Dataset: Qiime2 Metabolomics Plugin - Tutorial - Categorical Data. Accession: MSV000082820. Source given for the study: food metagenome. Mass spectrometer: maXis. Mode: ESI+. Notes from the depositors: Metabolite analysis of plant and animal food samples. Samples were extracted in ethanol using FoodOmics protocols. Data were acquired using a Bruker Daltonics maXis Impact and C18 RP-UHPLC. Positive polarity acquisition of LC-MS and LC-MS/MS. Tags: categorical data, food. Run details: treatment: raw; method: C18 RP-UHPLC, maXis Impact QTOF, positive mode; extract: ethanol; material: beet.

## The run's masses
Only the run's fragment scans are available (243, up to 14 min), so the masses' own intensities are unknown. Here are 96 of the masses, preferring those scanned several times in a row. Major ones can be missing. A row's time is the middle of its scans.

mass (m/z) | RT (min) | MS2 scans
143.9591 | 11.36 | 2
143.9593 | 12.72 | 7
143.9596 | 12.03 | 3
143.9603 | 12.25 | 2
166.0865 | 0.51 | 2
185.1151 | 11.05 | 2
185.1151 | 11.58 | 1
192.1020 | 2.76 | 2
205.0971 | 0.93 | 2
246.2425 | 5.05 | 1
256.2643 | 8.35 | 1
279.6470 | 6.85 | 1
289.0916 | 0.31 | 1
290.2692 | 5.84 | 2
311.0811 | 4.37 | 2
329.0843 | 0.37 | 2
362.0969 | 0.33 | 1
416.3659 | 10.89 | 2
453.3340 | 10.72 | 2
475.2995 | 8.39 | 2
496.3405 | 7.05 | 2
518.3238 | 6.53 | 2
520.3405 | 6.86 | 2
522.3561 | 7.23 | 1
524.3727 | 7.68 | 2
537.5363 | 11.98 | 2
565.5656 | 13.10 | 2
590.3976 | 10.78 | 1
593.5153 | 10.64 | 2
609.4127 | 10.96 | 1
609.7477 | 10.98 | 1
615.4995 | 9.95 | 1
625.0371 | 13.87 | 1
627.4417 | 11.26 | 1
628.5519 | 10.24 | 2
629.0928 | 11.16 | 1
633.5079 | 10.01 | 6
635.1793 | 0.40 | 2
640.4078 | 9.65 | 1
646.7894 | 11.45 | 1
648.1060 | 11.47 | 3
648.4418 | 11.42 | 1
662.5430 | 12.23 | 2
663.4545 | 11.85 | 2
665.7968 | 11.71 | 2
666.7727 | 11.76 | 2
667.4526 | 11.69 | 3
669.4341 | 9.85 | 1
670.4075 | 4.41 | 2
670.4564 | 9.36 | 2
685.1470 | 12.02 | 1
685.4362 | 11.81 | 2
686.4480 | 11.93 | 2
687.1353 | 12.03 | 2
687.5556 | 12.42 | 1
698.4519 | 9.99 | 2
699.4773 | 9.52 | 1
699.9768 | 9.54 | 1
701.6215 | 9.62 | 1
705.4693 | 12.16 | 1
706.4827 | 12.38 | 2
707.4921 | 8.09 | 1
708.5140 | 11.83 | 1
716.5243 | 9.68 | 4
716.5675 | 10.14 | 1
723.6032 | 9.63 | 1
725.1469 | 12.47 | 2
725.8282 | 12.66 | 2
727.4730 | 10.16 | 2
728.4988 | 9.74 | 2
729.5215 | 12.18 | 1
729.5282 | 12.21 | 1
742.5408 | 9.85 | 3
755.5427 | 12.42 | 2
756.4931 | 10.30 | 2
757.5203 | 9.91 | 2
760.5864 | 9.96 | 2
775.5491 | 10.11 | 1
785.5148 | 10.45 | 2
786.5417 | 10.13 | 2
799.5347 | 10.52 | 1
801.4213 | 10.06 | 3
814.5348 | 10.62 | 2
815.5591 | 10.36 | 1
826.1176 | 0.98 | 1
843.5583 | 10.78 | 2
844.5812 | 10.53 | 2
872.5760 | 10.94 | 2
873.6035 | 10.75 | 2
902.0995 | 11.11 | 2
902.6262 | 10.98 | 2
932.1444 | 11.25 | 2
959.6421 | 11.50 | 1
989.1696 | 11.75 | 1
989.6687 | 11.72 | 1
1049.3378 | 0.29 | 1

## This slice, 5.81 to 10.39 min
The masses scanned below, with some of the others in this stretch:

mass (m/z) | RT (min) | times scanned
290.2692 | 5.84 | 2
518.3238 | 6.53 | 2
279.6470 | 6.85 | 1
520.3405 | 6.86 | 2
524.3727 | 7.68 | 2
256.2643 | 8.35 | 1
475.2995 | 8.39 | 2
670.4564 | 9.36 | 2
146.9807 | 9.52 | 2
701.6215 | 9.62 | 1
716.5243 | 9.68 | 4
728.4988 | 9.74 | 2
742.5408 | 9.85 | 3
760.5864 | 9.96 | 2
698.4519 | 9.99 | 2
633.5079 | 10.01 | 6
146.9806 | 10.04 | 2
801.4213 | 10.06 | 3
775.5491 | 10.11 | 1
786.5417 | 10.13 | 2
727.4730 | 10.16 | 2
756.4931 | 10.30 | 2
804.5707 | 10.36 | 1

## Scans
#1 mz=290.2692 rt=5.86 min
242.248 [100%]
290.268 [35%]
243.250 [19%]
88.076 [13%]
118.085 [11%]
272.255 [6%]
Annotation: Likely formula C16H35NO3 ([M+H]+, ion C16H36NO3+). Class: Organonitrogen compounds.
Structure candidates for C16H35NO3 [M+H]+, most likely first: N,N-bis(2-hydroxyethyl)dodecan-1-amine oxide, CCCCCCCCCCCC[N+]([O-])(CCO)CCO, p=46% | none of these, p=54%
Annotated peaks: 88.076: C4H10NO+ | 242.248: C15H32NO+ (loss of CH4O2) | 290.268: C16H36NO3+ (precursor)

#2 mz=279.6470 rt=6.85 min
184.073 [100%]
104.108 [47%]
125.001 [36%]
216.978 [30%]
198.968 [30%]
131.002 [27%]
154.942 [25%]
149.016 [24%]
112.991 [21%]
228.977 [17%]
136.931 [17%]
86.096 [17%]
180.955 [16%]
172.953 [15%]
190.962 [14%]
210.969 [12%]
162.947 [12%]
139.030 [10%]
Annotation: Formula: undetermined. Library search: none.

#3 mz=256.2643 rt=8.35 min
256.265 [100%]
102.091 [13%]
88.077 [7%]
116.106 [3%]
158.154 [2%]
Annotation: Tentatively Palmitamide, CCCCCCCCCCCCCCCC(N)=O or a related isomer (C16H33NO, [M+H]+). Class: Fatty Acyls.
Structure candidates for C16H33NO [M+H]+, most likely first: Palmitamide, CCCCCCCCCCCCCCCC(N)=O, p=49% | N-methylpentadecanamide, CCCCCCCCCCCCCCC(=O)NC, p=5% | none of these, p=46%
Annotated peaks: 102.091: C5H12NO+ (loss of C11H22) | 158.154: C9H20NO+ (loss of C7H14) | 256.265: C16H34NO+ (precursor)

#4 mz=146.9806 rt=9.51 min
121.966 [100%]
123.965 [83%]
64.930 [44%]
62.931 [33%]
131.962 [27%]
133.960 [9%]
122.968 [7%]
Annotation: Likely inorganic or metal-containing ion.

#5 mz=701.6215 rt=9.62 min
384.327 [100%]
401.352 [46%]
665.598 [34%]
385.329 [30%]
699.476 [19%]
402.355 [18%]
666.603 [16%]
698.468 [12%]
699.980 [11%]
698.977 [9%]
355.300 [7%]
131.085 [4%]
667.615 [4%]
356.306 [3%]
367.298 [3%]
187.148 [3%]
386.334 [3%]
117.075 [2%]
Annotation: Best ion formula, uncertain: C44H81N2O4+. Class: Fatty Acyls.
Structure candidates for C44H80N2O4 [M+H]+, most likely first: CCCCCCC(O)CCCCCCCCCCC(=O)NCc1cccc(CNC(=O)CCCCCCCCCCC(O)CCCCCC)c1, p=28% | CCCCCCC(O)CCCCCCCCCCC(=O)NCc1ccc(CNC(=O)CCCCCCCCCCC(O)CCCCCC)cc1, p=17% | CCCCCCCC(O)CCCCCCCCCC(=O)NCc1cccc(CNC(=O)CCCCCCCCCC(O)CCCCCCC)c1, p=3% | none of these, p=52%
Annotated peaks: 355.300: C25H39O+ | 384.327: C26H42NO+ | 665.598: C44H77N2O2+ (loss of 2 H2O)

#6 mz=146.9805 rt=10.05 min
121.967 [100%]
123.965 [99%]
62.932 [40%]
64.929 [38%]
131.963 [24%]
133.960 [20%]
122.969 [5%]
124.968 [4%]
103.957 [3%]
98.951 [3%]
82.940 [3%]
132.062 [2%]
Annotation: Likely inorganic or metal-containing ion.

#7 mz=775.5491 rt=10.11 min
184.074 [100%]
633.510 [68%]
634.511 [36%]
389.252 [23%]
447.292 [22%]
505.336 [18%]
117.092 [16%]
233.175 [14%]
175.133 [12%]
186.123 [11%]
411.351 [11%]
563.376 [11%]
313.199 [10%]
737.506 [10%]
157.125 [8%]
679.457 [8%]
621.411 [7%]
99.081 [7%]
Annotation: Formula: undetermined. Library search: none.

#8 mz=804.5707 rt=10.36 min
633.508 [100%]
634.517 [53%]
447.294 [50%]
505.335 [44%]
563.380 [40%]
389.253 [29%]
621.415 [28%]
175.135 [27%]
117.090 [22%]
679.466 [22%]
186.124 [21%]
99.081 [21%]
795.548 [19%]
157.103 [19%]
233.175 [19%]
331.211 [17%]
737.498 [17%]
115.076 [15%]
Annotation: Formula: undetermined. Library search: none.

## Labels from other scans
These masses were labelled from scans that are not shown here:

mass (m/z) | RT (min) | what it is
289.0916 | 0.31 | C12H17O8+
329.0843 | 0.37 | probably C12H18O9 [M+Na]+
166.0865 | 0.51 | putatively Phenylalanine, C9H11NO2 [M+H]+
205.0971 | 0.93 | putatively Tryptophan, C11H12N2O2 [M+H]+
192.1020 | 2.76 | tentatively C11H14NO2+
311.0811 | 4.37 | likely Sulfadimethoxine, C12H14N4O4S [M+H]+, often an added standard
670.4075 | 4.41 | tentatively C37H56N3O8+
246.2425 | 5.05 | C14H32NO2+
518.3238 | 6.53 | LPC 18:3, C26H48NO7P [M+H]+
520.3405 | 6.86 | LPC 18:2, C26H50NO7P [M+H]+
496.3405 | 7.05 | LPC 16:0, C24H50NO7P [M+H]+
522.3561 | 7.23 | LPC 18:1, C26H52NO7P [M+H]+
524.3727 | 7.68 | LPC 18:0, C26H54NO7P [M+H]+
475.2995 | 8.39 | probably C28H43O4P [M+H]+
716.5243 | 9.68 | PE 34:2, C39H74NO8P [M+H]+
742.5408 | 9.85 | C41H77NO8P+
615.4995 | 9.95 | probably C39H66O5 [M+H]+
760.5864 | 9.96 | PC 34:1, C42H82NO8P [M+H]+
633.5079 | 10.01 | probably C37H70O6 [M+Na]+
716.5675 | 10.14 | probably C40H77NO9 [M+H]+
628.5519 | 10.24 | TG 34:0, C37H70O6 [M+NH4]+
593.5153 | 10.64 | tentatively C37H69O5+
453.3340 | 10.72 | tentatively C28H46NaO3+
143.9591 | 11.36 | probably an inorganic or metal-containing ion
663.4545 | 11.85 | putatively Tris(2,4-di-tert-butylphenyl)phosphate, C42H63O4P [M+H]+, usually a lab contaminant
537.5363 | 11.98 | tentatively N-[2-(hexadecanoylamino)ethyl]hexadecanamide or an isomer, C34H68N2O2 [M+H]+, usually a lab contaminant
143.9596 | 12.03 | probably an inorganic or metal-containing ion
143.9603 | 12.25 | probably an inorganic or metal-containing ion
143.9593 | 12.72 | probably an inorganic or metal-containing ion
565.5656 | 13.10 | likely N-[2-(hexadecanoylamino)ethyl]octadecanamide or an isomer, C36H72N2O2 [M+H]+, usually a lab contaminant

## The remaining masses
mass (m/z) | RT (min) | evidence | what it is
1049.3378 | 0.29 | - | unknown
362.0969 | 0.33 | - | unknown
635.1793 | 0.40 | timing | probably [2M+Na]+ of the molecule that gives 329.0843 (C12H18O9)
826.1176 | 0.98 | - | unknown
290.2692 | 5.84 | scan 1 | probably C16H35NO3 [M+H]+
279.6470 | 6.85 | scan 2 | unknown
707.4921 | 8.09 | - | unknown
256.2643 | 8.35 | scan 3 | tentatively Palmitamide or an isomer, C16H33NO [M+H]+, usually a lab contaminant
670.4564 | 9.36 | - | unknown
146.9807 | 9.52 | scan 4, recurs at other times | probably an inorganic or metal-containing ion (perhaps background, or a peak's tail)
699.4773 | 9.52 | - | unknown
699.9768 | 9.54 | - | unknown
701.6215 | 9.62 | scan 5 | tentatively C44H81N2O4+
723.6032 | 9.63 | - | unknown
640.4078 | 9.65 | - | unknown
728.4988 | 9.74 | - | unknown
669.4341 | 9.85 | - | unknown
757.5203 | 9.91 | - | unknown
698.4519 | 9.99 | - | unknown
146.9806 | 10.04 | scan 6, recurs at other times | probably an inorganic or metal-containing ion (perhaps background, or a peak's tail)
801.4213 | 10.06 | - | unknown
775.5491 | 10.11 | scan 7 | unknown
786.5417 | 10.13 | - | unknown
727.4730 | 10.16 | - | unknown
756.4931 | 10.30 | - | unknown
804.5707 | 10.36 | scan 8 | unknown
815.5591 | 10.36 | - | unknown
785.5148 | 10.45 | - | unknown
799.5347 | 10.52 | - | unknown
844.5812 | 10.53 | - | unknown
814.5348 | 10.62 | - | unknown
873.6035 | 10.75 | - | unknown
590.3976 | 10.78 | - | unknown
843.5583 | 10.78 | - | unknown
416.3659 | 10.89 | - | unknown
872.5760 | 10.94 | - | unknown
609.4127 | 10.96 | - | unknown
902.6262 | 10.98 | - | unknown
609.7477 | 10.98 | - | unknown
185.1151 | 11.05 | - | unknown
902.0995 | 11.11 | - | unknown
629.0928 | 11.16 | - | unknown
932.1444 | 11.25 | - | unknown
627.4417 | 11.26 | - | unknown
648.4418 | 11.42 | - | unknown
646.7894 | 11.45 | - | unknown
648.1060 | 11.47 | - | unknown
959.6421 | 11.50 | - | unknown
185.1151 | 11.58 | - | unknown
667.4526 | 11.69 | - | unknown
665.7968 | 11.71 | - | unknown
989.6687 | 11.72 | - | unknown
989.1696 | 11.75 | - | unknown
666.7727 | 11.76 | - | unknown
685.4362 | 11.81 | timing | probably [M+Na]+ of the molecule that gives 663.4545 (putatively Tris(2,4-di-tert-butylphenyl)phosphate), usually a lab contaminant
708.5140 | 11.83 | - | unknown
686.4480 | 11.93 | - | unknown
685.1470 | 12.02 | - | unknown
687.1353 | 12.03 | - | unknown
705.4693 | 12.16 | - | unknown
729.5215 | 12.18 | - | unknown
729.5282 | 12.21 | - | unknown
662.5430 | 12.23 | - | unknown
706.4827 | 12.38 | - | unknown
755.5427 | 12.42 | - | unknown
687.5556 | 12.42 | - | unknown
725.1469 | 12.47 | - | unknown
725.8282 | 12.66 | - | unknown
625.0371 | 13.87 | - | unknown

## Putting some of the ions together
- At 0.37 min, 2 masses probably come from one molecule, C12H18O9: 329.0843 [M+Na]+ and 635.1793 [2M+Na]+.
- At 11.85 min, 2 masses probably come from one molecule, putatively Tris(2,4-di-tert-butylphenyl)phosphate (C42H63O4P), usually a lab contaminant: 663.4545 [M+H]+ and 685.4362 [M+Na]+.